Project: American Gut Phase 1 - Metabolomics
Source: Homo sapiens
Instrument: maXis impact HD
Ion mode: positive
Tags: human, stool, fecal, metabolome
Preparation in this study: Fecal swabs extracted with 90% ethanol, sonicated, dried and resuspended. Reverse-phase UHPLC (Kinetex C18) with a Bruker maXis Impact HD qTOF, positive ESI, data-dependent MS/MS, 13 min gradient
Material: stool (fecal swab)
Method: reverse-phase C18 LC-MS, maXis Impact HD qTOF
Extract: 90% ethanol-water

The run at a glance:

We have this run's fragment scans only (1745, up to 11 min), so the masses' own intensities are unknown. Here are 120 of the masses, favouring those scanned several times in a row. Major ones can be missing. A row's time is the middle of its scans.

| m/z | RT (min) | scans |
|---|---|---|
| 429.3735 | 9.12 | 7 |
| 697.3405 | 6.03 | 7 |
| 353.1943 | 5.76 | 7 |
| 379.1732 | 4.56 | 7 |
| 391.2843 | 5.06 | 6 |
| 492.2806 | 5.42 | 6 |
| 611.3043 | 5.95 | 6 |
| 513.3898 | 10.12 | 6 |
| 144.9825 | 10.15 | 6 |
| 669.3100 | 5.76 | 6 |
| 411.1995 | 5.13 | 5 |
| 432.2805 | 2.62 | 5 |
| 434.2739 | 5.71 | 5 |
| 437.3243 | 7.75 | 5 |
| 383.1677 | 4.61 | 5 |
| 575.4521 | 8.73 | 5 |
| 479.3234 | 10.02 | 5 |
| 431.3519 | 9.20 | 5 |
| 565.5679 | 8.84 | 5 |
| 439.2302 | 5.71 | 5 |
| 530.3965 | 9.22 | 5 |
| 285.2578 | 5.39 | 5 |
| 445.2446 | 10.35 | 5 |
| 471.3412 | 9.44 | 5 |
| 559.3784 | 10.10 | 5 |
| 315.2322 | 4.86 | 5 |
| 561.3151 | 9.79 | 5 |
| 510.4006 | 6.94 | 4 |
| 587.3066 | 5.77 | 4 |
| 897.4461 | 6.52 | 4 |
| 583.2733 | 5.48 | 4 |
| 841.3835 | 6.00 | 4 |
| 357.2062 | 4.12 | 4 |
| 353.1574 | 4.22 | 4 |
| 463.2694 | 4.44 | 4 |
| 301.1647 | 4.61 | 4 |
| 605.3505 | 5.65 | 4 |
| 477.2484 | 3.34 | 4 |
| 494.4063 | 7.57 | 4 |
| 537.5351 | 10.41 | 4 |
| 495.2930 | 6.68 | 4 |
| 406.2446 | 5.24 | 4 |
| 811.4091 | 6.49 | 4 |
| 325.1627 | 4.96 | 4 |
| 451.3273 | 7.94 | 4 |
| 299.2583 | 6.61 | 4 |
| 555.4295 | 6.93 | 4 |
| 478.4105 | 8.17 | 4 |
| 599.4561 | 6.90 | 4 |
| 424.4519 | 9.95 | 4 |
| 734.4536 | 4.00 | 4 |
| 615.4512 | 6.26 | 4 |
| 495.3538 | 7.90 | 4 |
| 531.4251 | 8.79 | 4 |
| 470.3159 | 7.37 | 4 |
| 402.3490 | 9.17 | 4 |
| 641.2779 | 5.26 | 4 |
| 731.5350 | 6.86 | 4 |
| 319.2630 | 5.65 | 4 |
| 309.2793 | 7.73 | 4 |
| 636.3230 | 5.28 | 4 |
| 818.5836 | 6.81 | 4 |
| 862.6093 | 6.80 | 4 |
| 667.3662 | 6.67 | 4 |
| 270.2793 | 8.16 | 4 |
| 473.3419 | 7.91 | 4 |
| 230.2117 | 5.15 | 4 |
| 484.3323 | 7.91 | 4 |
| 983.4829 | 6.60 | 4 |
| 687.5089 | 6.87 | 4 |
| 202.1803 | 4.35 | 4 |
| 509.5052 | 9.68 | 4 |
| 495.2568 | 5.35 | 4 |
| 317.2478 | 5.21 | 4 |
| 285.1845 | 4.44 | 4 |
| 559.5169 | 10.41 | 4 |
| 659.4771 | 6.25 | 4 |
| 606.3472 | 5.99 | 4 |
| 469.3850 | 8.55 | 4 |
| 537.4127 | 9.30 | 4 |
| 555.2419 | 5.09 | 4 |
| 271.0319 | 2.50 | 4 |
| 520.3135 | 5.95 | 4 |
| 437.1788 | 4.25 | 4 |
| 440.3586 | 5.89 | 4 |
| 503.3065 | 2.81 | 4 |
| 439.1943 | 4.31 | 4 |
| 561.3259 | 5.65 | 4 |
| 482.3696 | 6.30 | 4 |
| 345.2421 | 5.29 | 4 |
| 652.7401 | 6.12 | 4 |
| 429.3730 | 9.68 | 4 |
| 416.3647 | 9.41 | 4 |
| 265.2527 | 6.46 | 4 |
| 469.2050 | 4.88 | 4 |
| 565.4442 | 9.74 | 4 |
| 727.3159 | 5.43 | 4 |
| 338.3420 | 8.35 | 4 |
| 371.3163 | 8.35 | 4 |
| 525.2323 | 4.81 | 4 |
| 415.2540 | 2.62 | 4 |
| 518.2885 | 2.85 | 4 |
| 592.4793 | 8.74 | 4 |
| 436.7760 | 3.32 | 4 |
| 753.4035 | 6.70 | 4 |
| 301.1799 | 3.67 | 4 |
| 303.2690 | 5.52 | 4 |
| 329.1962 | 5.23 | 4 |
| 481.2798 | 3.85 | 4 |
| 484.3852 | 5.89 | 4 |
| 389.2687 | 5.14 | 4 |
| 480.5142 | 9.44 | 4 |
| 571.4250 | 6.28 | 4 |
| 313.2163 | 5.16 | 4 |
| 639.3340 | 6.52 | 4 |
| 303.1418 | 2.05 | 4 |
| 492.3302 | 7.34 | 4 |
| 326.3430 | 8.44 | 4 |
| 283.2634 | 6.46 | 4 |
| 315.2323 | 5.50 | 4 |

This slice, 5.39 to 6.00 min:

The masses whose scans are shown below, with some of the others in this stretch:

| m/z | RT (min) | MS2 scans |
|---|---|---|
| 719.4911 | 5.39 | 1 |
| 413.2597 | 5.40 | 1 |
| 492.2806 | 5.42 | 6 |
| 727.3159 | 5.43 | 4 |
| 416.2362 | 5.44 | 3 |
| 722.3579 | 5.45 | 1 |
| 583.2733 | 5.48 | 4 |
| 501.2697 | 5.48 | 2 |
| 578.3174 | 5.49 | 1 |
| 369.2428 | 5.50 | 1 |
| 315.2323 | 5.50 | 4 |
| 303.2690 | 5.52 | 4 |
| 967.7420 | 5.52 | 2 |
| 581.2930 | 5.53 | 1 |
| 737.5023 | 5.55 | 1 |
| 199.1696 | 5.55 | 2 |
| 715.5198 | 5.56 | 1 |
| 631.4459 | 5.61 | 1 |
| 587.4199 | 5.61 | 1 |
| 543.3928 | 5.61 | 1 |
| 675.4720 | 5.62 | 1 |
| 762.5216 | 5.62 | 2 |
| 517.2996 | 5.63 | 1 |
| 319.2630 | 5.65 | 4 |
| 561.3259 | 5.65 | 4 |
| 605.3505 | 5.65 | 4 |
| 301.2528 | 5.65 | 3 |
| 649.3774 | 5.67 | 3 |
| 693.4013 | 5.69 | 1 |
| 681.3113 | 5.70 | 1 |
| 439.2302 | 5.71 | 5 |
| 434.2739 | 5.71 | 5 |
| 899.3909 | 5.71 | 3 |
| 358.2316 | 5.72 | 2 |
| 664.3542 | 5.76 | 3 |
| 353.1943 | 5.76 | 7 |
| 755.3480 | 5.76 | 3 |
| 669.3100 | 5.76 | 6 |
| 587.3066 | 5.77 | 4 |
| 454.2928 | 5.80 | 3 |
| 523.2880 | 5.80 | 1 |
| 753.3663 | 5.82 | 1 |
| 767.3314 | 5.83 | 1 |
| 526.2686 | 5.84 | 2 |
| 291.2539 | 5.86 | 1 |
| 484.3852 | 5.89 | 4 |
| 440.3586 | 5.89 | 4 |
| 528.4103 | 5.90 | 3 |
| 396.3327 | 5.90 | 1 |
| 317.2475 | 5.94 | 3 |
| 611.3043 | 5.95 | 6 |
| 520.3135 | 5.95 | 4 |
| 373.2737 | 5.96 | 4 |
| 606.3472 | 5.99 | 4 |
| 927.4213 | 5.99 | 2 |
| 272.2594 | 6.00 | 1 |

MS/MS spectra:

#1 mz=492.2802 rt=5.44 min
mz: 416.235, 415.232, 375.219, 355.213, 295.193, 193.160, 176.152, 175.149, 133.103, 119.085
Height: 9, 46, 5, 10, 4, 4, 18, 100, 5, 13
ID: Likely formula C23H38O10 ([M+NH4]+, ion C23H42NO10+). Class: Carboxylic acids and derivatives.
Fragment ions: 119.085 C9H11+; 175.149 C13H19+; 415.232 C21H35O8+ loss of C2H7NO2
Structure candidates for C23H38O10 [M+NH4]+, most likely first: (4,6,7,9-tetraacetyloxy-5-propyldecan-2-yl) acetate, CCCC(C(CC(C)OC(C)=O)OC(C)=O)C(OC(C)=O)C(CC(C)OC(C)=O)OC(C)=O, p=0.09; CCCC(CC(CC(CC(CC(C)OC(C)=O)OC(C)=O)OC(C)=O)OC(C)=O)OC(C)=O (in silico), p=0.05; not listed, p=0.86

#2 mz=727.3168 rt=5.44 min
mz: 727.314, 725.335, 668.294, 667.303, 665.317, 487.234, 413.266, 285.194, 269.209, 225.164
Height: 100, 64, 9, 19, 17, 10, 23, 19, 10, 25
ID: Ion formula probably C33H52NaO16+. This scan alone may not settle the call.

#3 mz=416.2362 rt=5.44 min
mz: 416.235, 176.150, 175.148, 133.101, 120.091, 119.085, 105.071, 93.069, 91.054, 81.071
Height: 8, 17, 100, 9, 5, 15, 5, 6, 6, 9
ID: Tentatively Cc1cc(C(C)(C)C)cc(C)c1CN1CCN(c2ccc(S(N)(=O)=O)cc2)CC1 (C23H33N3O2S, [M+H]+).
Fragment ions: 81.071 C6H9+; 91.054 C7H7+; 93.069 C7H9+; 119.085 C9H11+; 175.148 C13H19+; 416.235 C23H34N3O2S+ precursor
Structure candidates for C23H33N3O2S [M+H]+, most likely first: Cc1cc(C(C)(C)C)cc(C)c1CN1CCN(c2ccc(S(N)(=O)=O)cc2)CC1, p=0.51; not listed, p=0.49

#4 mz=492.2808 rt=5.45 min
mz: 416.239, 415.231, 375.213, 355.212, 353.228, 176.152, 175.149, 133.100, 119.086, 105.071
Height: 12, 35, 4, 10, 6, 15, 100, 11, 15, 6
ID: Likely formula C23H38O10 ([M+NH4]+, ion C23H42NO10+).
Fragment ions: 119.086 C9H11+; 175.149 C13H19+; 355.212 C19H31O6+ loss of C4H11NO4; 415.231 C21H35O8+ loss of C2H7NO2; 416.239 C21H36O8+•
Structure candidates for C23H38O10 [M+NH4]+, most likely first: (4,6,7,9-tetraacetyloxy-5-propyldecan-2-yl) acetate, CCCC(C(CC(C)OC(C)=O)OC(C)=O)C(OC(C)=O)C(CC(C)OC(C)=O)OC(C)=O, p=0.09; CCCC(CC(CC(CC(CC(C)OC(C)=O)OC(C)=O)OC(C)=O)OC(C)=O)OC(C)=O (in silico), p=0.05; not listed, p=0.86

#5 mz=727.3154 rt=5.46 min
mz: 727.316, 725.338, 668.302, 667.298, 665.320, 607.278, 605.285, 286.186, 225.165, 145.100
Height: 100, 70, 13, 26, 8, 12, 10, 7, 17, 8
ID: Ion formula probably C33H52NaO16+. This scan alone may not settle the call.

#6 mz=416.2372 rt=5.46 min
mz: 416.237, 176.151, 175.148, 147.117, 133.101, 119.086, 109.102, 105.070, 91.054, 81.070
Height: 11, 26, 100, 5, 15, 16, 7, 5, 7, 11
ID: Tentatively Cc1cc(C(C)(C)C)cc(C)c1CN1CCN(c2ccc(S(N)(=O)=O)cc2)CC1 (C23H33N3O2S, [M+H]+).
Fragment ions: 81.070 C6H9+; 91.054 C7H7+; 105.070 C8H9+; 109.102 C8H13+; 119.086 C9H11+; 147.117 C11H15+; 175.148 C13H19+; 416.237 C23H34N3O2S+ precursor
Structure candidates for C23H33N3O2S [M+H]+, most likely first: Cc1cc(C(C)(C)C)cc(C)c1CN1CCN(c2ccc(S(N)(=O)=O)cc2)CC1, p=0.51; not listed, p=0.49

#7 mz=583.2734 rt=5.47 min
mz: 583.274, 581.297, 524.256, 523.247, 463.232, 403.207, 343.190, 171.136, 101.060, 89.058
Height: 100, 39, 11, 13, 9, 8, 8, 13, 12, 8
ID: Ion formula probably C27H44NaO12+. This scan alone may not settle the call.
Fragment ions: 101.060 C5H9O2+; 403.207 C21H32NaO6+ loss of C6H12O6; 463.232 C25H35O8+; 523.247 C25H40NaO10+ loss of C2H4O2; 524.256 C25H41NaO10+•; 583.274 C27H44NaO12+ precursor

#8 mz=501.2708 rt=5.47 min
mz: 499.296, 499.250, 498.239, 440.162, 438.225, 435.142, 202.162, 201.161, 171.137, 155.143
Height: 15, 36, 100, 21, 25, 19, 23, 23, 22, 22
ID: Ion formula probably C25H41O10+. This scan alone may not settle the call. Some main peaks are unassigned, so the spectrum may be mixed.

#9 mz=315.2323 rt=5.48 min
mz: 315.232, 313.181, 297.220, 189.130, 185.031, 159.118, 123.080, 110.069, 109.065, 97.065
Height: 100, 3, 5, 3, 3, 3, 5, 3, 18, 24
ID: Ion formula C21H31O2+; adduct and structure open. Class: Steroids and steroid derivatives.
Fragment ions: 97.065 C6H9O+; 109.065 C7H9O+; 123.080 C8H11O+ loss of C13H20O; 297.220 C21H29O+ loss of H2O; 315.232 C21H31O2+ precursor

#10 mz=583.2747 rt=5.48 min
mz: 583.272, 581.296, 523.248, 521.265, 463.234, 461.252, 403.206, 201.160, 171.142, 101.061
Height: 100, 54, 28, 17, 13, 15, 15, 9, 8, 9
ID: Ion formula probably C27H44NaO12+. This scan alone may not settle the call.
Fragment ions: 403.206 C21H32NaO6+ loss of C6H12O6; 463.234 C25H35O8+; 523.248 C25H40NaO10+ loss of C2H4O2; 583.272 C27H44NaO12+ precursor

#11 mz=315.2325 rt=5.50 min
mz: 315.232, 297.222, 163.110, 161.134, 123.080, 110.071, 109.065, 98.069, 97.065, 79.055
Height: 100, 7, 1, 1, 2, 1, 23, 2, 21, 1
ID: [M+H]+ of C21H30O2, probably progesterone, CC(=O)C1CCC2C3CCC4=CC(=O)CCC4(C)C3CCC12C. Class: Steroids and steroid derivatives.
Fragment ions: 79.055 C6H7+; 97.065 C6H9O+; 109.065 C7H9O+; 123.080 C8H11O+ loss of C13H20O; 297.222 C21H29O+ loss of H2O; 315.232 C21H31O2+ precursor
Structure candidates for C21H30O2 [M+H]+, most likely first: progesterone, CC(=O)C1CCC2C3CCC4=CC(=O)CCC4(C)C3CCC12C, p=0.84; not listed, p=0.16

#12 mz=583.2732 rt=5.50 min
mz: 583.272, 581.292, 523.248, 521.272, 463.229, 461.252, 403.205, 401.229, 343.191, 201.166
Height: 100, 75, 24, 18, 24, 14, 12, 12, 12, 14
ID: Ion formula probably C27H44NaO12+. This scan alone may not settle the call.

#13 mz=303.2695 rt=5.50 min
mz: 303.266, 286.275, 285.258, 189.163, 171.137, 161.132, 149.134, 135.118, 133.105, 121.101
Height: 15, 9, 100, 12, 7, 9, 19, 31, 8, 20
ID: Neutral losses: H2O to 285.258. Fragments with one fitting formula: 161.132 C12H17+, 121.101 C9H13+. Formula: undetermined. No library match.

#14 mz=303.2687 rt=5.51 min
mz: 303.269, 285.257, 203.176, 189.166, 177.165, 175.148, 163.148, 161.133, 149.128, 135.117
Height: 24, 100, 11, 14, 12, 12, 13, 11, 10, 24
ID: Ion formula C21H35O+; adduct and structure open. This ion alone may not settle the call.
Fragment ions: 135.117 C10H15+ loss of C11H20O; 161.133 C12H17+ loss of C9H18O; 163.148 C12H19+ loss of C9H16O; 175.148 C13H19+ loss of C8H16O; 285.257 C21H33+ loss of H2O; 303.269 C21H35O+ precursor

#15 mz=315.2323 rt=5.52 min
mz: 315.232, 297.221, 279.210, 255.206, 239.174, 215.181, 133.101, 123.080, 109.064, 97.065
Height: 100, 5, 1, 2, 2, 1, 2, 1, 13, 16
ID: Tentatively progesterone, CC(=O)C1CCC2C3CCC4=CC(=O)CCC4(C)C3CCC12C (C21H30O2, [M+H]+). Class: Steroids and steroid derivatives.
Fragment ions: 97.065 C6H9O+; 109.064 C7H9O+; 123.080 C8H11O+ loss of C13H20O; 279.210 C21H27+ loss of 2 H2O; 297.221 C21H29O+ loss of H2O; 315.232 C21H31O2+ precursor
Structure candidates for C21H30O2 [M+H]+, most likely first: progesterone, CC(=O)C1CCC2C3CCC4=CC(=O)CCC4(C)C3CCC12C, p=0.52; CC(=O)C1CCC2C1CCC1(C)C2CCC2=CC(=O)CCC21C, p=0.16; CC(=O)C1CCC2C3CCC4=CC(=O)CCC4C3(C)CCC12C, p=0.06; CC(=O)C1CCC2C3CCC4=CCC(=O)CC4(C)C3CCC12C, p=0.04; not listed, p=0.22

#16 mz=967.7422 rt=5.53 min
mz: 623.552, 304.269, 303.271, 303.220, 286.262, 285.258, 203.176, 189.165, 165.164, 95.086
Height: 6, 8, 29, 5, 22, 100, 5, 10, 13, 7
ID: Fragments with one fitting formula: 165.164 C12H21+, 95.086 C7H11+. Formula: undetermined. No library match.

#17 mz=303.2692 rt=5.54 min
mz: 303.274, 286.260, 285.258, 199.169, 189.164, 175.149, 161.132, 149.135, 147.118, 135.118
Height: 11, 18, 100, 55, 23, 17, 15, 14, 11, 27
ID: Ion formula probably C21H35O+.
Fragment ions: 161.132 C12H17+ loss of C9H18O; 175.149 C13H19+ loss of C8H16O; 189.164 C14H21+ loss of C7H14O; 285.258 C21H33+ loss of H2O
Structure candidates for C21H34O [M+H]+, most likely first: 3beta-Hydroxypregn-5-ene, CCC1CCC2C3CC=C4CC(O)CCC4(C)C3CCC12C, p=0.08; CCC1CCC2C3CCC4CC(=O)CCC4(C)C3CCC12C, p=0.08; C=C(C)C1CCC2CC3C(CCC4CC(O)CCC43)CC21C, p=0.05; not listed, p=0.79

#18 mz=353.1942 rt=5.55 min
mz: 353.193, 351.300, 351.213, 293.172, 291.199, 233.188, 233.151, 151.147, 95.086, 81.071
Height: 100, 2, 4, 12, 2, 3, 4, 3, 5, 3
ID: Ion formula C17H30NaO6+; adduct and structure open. This scan alone may not settle the call.

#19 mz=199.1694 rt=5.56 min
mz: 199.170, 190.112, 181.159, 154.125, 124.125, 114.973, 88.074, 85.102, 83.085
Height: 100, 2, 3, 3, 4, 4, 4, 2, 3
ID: Likely formula C12H22O2 ([M+H]+, ion C12H23O2+).

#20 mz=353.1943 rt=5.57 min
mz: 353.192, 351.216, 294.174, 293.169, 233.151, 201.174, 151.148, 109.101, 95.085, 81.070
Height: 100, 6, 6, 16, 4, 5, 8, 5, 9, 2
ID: Ion formula C17H30NaO6+; adduct and structure open. This scan alone may not settle the call.

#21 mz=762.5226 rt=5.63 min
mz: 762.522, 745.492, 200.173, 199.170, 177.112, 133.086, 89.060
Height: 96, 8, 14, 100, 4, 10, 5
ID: [M+NH4]+ of C36H72O15, probably CCCCCCCCCC(=O)OCCOCCOCCOCCOCCOCCOCCOCCOCCOCCOCCOCCOCCO.
Fragment ions: 89.060 C4H9O2+; 199.170 C12H23O2+; 745.492 C36H73O15+ loss of NH3; 762.522 C36H76NO15+ precursor
Structure candidates for C36H72O15 [M+NH4]+, most likely first: CCCCCCCCCC(=O)OCCOCCOCCOCCOCCOCCOCCOCCOCCOCCOCCOCCOCCO, p=0.73; not listed, p=0.27

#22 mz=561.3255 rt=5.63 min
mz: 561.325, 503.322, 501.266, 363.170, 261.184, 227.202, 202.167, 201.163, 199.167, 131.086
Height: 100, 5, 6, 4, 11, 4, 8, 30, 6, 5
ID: Likely formula C26H50O11 ([M+Na]+, ion C26H50NaO11+).
Fragment ions: 131.086 C10H11+; 201.163 C15H21+; 261.184 C17H25O2+; 501.266 C23H42NaO10+ loss of C3H8O; 503.322 C26H47O9+; 561.325 C26H50NaO11+ precursor
Structure candidates for C26H50O11 [M+Na]+, most likely first: CCCCCCCCCC(=O)OCCOCCOCCOCCOCCOCCOCCOCC(=O)O, p=0.47; not listed, p=0.53

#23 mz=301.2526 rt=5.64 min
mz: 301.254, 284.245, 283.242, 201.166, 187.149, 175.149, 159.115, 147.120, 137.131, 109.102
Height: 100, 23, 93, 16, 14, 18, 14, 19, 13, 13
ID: Ion formula C21H33O+; adduct and structure open.
Fragment ions: 109.102 C8H13+ loss of C13H20O; 137.131 C10H17+ loss of C11H16O; 175.149 C13H19+ loss of C8H14O; 283.242 C21H31+ loss of H2O; 301.254 C21H33O+ precursor
Structure candidates for C21H32O [M+H]+, most likely first: C=CC1(C)CC=C2C(CCC3C(C)(CC=O)CCCC23C)C1, p=0.14; C=CC1(C)CC=C2C(CCC3C(C)(C(C)=O)CCCC23C)C1, p=0.08; C=CC(=O)C1(C)CCCC2(C)C3=CCC(C)(C)CC3CCC12, p=0.06; not listed, p=0.72

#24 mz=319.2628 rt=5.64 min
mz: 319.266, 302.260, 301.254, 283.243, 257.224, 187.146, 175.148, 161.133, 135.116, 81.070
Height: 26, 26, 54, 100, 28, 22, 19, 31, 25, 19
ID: Ion formula C21H35O2+; adduct and structure open. This scan alone may not settle the call.

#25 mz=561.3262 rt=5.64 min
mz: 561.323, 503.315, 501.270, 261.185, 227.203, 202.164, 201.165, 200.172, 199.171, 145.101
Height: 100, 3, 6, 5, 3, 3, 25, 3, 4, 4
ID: Ion formula C26H50NaO11+; adduct and structure open. This scan alone may not settle the call.

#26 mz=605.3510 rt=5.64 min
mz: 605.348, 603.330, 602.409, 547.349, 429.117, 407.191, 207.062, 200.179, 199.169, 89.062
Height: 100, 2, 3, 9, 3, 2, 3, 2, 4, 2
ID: Ion formula C28H54NaO12+; adduct and structure open. This scan alone may not settle the call.

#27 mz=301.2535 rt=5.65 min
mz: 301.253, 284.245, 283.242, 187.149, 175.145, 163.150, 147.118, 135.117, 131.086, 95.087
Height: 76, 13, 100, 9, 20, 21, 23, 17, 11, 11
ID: Ion formula C21H33O+; adduct and structure open.
Fragment ions: 131.086 C10H11+ loss of C11H22O; 135.117 C10H15+ loss of C11H18O; 147.118 C11H15+ loss of C10H18O; 283.242 C21H31+ loss of H2O; 301.253 C21H33O+ precursor
Structure candidates, most likely first: CCC1CC2C3CCC(=O)C3(C)CCC2C2(C)CCCC=C12 as [M+H]+, p=0.08; 5alpha-Pregn-2-en-20-one, CC(=O)C1CCC2C3CCC4CC=CCC4(C)C3CCC12C as [M+H]+, p=0.07; 3alpha-hydroxy-5alpha-pregnan-20-one, CC(=O)C1CCC2C3CCC4CC(O)CCC4(C)C3CCC12C as [M+H-H2O]+, p=0.07; C=CC1CCC2C3CC=C4CC(O)CCC4(C)C3CCC12C as [M+H]+, p=0.06; not listed, p=0.72

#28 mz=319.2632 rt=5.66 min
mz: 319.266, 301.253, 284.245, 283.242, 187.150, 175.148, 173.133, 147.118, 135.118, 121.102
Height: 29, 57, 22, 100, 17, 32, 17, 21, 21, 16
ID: [M+H]+ of C21H34O2; a weak lead is 3alpha-hydroxy-5alpha-pregnan-20-one, CC(=O)C1CCC2C3CCC4CC(O)CCC4(C)C3CCC12C or something close to it. Class: Steroids and steroid derivatives.
Fragment ions: 121.102 C9H13+ loss of C12H22O2; 173.133 C13H17+ loss of C8H18O2; 175.148 C13H19+ loss of C8H16O2; 283.242 C21H31+ loss of 2 H2O; 301.253 C21H33O+ loss of H2O; 319.266 C21H35O2+ precursor
Structure candidates for C21H34O2 [M+H]+, most likely first: 3alpha-hydroxy-5alpha-pregnan-20-one, CC(=O)C1CCC2C3CCC4CC(O)CCC4(C)C3CCC12C, p=0.32; CC(=O)C1CCC2C3CCC4CC(C)(O)CCC4C3CCC12C, p=0.06; CC(=O)C1CCC2C3CCC4(C)CC(O)CCC4C3CCC12C, p=0.04; CC=C1CCC2C3CCC4CC(O)CCC4(C)C3C(O)CC12C, p=0.03; not listed, p=0.55

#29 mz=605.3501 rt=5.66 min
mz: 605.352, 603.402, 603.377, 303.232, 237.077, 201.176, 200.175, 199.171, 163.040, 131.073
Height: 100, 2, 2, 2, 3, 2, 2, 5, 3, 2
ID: Ion formula C28H54NaO12+; adduct and structure open. This scan alone may not settle the call.

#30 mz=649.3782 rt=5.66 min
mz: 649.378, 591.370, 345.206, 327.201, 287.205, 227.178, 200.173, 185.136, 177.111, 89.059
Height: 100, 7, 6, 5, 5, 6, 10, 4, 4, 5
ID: Ion formula probably C30H58NaO13+. This scan alone may not settle the call.

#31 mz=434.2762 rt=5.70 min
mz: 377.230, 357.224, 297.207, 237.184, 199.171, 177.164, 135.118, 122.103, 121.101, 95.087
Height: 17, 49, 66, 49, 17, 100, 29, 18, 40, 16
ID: Likely formula C21H36O8 ([M+NH4]+, ion C21H40NO8+).
Fragment ions: 121.101 C9H13+; 177.164 C13H21+; 237.184 C15H25O2+ loss of C6H15NO6; 297.207 C17H29O4+ loss of C4H11NO4; 357.224 C19H33O6+ loss of C2H7NO2
Structure candidates for C21H36O8 [M+NH4]+, most likely first: [7-acetyloxy-4,4-bis(3-acetyloxypropyl)heptyl] acetate, CC(=O)OCCCC(CCCOC(C)=O)(CCCOC(C)=O)CCCOC(C)=O, p=0.07; [(2S,3S,4R)-2,3,4-triacetyloxytridecyl] acetate, CCCCCCCCCC(OC(C)=O)C(OC(C)=O)C(COC(C)=O)OC(C)=O, p=0.05; not listed, p=0.88

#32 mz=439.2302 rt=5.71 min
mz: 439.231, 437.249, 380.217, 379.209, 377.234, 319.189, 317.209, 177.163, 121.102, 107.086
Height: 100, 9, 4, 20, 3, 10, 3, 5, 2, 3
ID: Elutes with scan 31, and together they fit one molecule, C21H36O8, as [M+NH4]+ there and [M+Na]+ here. The ion is then C21H36NaO8+.
Fragment ions: 107.086 C8H11+; 121.102 C9H13+; 177.163 C13H21+; 379.209 C19H32NaO6+ loss of C2H4O2; 439.231 C21H36NaO8+ precursor

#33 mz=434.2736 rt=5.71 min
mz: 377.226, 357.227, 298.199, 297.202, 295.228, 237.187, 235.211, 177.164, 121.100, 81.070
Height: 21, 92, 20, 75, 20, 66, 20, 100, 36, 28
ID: Likely formula C21H36O8 ([M+NH4]+, ion C21H40NO8+). Class: Carboxylic acids and derivatives.
Fragment ions: 81.070 C6H9+; 121.100 C9H13+; 177.164 C13H21+; 295.228 C18H31O3+ loss of C3H9NO5; 357.227 C19H33O6+ loss of C2H7NO2
Structure candidates for C21H36O8 [M+NH4]+, most likely first: [7-acetyloxy-4,4-bis(3-acetyloxypropyl)heptyl] acetate, CC(=O)OCCCC(CCCOC(C)=O)(CCCOC(C)=O)CCCOC(C)=O, p=0.07; [(2S,3S,4R)-2,3,4-triacetyloxytridecyl] acetate, CCCCCCCCCC(OC(C)=O)C(OC(C)=O)C(COC(C)=O)OC(C)=O, p=0.05; not listed, p=0.88

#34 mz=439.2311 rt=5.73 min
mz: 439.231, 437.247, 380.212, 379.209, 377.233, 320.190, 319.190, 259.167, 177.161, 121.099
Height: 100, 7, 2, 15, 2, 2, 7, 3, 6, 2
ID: Elutes with scan 31, and together they fit one molecule, C21H36O8, as [M+NH4]+ there and [M+Na]+ here. So this ion is probably C21H36NaO8+.
Fragment ions: 259.167 C15H24NaO2+ loss of C6H12O6; 319.190 C19H27O4+; 379.209 C19H32NaO6+ loss of C2H4O2; 439.231 C21H36NaO8+ precursor

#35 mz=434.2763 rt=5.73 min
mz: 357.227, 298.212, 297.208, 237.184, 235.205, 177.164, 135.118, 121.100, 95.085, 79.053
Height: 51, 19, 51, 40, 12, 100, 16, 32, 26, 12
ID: Ion formula C21H40NO8+; adduct and structure open.
Fragment ions: 95.085 C7H11+; 121.100 C9H13+; 177.164 C13H21+; 235.205 C16H27O+ loss of C5H13NO7; 237.184 C15H25O2+ loss of C6H15NO6; 297.208 C20H27NO+•; 357.227 C19H33O6+ loss of C2H7NO2

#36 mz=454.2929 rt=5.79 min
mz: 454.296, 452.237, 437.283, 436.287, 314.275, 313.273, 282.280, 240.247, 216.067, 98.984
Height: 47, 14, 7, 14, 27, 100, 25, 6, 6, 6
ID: Fragments are those of a lysophosphatidylethanolamine. Mass fits LPE 16:0, C21H44NO7P, as [M+H]+.
Fragment ions: 98.984 H4O4P+; 282.280 C18H36NO+ loss of C3H9O6P; 313.273 C19H37O3+ loss of C2H8NO4P; 454.296 C21H45NO7P+ precursor

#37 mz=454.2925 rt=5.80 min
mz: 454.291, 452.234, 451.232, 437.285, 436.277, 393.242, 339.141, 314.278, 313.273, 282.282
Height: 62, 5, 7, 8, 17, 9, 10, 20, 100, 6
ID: Lipid: LPE 16:0 (C21H44NO7P, [M+H]+). The spectrum gives chain length, not branching or attachment site.
Fragment ions: 313.273 C19H37O3+ loss of C2H8NO4P; 454.291 C21H45NO7P+ precursor

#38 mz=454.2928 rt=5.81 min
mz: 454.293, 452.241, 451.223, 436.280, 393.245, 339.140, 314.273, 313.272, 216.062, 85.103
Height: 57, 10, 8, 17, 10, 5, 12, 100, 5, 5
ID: Level 3: LPE 16:0 | C21H44NO7P | [M+H]+.
Fragment ions: 216.062 C5H15NO6P+; 313.272 C19H37O3+ loss of C2H8NO4P; 436.280 C21H43NO6P+ loss of H2O; 454.293 C21H45NO7P+ precursor

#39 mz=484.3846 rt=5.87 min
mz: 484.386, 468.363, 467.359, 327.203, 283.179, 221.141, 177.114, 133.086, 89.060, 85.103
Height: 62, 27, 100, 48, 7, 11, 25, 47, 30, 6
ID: Ion formula C24H54NO8+; adduct and structure open.
Fragment ions: 89.060 C4H9O2+; 221.141 C13H19NO2+•; 467.359 C24H51O8+ loss of NH3; 484.386 C24H54NO8+ precursor

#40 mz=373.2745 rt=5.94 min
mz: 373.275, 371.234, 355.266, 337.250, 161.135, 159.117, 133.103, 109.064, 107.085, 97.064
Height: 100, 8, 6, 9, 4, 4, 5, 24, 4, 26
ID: Ion formula C24H37O3+; adduct and structure open. Class: Steroids and steroid derivatives.
Fragment ions: 97.064 C6H9O+; 107.085 C8H11+; 109.064 C7H9O+; 159.117 C12H15+; 337.250 C24H33O+ loss of 2 H2O; 373.275 C24H37O3+ precursor

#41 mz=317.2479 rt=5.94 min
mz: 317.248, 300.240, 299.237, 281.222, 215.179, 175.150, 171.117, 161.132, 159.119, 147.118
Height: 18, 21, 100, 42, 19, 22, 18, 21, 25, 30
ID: Ion formula C21H33O2+; adduct and structure open. Class: Steroids and steroid derivatives.
Fragment ions: 161.132 C12H17+ loss of C9H16O2; 171.117 C13H15+ loss of C8H18O2; 215.179 C16H23+ loss of C5H10O2; 299.237 C21H31O+ loss of H2O; 317.248 C21H33O2+ precursor
Structure candidates for C21H32O2 [M+H]+, most likely first: 5beta-pregnan-3,20-dione, CC(=O)C1CCC2C3CCC4CC(=O)CCC4(C)C3CCC12C, p=0.19; pregnenolone, CC(=O)C1CCC2C3CC=C4CC(O)CCC4(C)C3CCC12C, p=0.07; CC12CCC(=O)CC1CCC1C2CCC2(C)C1CCC21CCO1, p=0.04; 3beta-hydroxypregn-4-ene-20-one, CC(=O)C1CCC2C3CCC4=CC(O)CCC4(C)C3CCC12C, p=0.04; not listed, p=0.66

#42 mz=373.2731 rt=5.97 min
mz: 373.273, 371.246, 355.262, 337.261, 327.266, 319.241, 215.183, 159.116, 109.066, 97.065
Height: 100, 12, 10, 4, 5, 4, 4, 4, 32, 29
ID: Ion formula C24H37O3+; adduct and structure open.
Fragment ions: 97.065 C6H9O+; 109.066 C7H9O+; 159.116 C12H15+; 319.241 C24H31+ loss of 3 H2O; 327.266 C23H35O+ loss of CH2O2; 355.262 C24H35O2+ loss of H2O; 373.273 C24H37O3+ precursor
Structure candidates for C24H36O3 [M+H]+, most likely first: CC(=O)OCC(C)C1CCC2C3CCC4=CC(=O)CCC4(C)C3CCC12C, p=0.06; CC(C)OCC(=O)C1CCC2C3CCC4=CC(=O)CCC4(C)C3CCC12C, p=0.04; not listed, p=0.90

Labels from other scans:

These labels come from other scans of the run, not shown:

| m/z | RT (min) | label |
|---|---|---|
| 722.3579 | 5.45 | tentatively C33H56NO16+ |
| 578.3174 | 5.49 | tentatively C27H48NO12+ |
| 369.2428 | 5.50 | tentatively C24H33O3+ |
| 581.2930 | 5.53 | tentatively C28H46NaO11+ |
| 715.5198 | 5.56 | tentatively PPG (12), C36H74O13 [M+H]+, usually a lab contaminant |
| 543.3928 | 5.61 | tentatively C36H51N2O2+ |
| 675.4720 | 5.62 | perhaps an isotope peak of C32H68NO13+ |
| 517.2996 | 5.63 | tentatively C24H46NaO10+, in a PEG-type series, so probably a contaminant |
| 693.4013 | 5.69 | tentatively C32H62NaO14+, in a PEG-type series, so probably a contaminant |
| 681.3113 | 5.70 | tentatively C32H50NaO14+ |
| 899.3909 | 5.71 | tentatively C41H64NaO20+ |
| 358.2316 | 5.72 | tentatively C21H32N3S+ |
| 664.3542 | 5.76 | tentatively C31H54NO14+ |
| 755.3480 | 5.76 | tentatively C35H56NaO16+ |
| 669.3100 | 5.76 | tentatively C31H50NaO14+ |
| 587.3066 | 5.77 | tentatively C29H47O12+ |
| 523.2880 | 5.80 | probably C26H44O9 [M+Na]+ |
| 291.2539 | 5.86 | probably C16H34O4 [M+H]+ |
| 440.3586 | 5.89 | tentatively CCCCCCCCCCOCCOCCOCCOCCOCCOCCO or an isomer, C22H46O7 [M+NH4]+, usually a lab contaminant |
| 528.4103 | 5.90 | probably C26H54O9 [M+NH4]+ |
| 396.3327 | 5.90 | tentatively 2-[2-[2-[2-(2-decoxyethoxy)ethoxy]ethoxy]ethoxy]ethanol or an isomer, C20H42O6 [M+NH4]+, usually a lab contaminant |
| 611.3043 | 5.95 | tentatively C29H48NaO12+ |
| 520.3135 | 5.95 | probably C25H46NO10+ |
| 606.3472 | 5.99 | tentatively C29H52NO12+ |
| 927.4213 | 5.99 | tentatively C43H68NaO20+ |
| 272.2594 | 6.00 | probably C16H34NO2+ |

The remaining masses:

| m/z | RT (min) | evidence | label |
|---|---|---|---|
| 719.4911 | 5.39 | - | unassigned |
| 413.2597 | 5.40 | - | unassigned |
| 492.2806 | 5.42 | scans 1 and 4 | probably C23H38O10 [M+NH4]+ |
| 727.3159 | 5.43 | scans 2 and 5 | tentatively C33H52NaO16+ |
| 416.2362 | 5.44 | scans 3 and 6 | tentatively Cc1cc(C(C)(C)C)cc(C)c1CN1CCN(c2ccc(S(N)(=O)=O)cc2)CC1, C23H33N3O2S [M+H]+ |
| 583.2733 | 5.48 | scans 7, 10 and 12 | tentatively C27H44NaO12+ |
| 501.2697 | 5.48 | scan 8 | tentatively C25H41O10+ (the spectrum may be mixed) |
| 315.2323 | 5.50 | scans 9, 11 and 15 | likely progesterone, C21H30O2 [M+H]+ |
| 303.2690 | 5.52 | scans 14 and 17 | probably C21H35O+ |
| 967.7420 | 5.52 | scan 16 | unassigned |
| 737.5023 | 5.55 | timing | probably [M+Na]+ of the molecule that gives 715.5198 (tentatively PPG (12)), usually a lab contaminant |
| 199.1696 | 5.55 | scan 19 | probably C12H22O2 [M+H]+ |
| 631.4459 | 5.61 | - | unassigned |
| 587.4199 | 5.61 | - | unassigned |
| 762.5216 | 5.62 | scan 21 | likely CCCCCCCCCC(=O)OCCOCCOCCOCCOCCOCCOCCOCCOCCOCCOCCOCCOCCO, C36H72O15 [M+NH4]+, usually a lab contaminant |
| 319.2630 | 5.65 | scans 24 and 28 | tentatively 3alpha-hydroxy-5alpha-pregnan-20-one or an isomer, C21H34O2 [M+H]+ |
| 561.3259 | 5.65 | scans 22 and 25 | probably C26H50O11 [M+Na]+, in a PEG-type series, so probably a contaminant |
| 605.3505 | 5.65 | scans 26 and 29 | probably C28H54NaO12+, in a PEG-type series, so probably a contaminant |
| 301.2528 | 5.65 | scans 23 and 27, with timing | probably [M+H-H2O]+ of the molecule that gives 319.2630 (tentatively 3alpha-hydroxy-5alpha-pregnan-20-one or an isomer) |
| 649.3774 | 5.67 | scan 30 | tentatively C30H58NaO13+, in a PEG-type series, so probably a contaminant |
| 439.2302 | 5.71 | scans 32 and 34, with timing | probably [M+Na]+ of the molecule that gives 434.2739 (C21H36O8) |
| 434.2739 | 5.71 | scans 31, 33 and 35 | probably C21H36O8 [M+NH4]+ |
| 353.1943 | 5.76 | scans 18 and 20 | probably C17H30NaO6+ |
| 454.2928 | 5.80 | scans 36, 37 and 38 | LPE 16:0, C21H44NO7P [M+H]+ |
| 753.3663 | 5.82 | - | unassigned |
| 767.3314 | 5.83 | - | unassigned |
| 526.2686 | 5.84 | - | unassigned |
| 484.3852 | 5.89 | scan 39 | C24H54NO8+ |
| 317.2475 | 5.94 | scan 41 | C21H33O2+ |
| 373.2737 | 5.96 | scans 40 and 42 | C24H37O3+ |

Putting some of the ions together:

- At 5.56 min, 2 masses probably come from one molecule, tentatively PPG (12) (C36H74O13), usually a lab contaminant: 715.5198 [M+H]+ and 737.5023 [M+Na]+.
- At 5.65 min, 2 masses probably come from one molecule, tentatively 3alpha-hydroxy-5alpha-pregnan-20-one or an isomer (C21H34O2): 319.2630 [M+H]+ and 301.2528 [M+H-H2O]+.
- At 5.71 min, 2 masses probably come from one molecule, C21H36O8: 434.2739 [M+NH4]+ and 439.2302 [M+Na]+.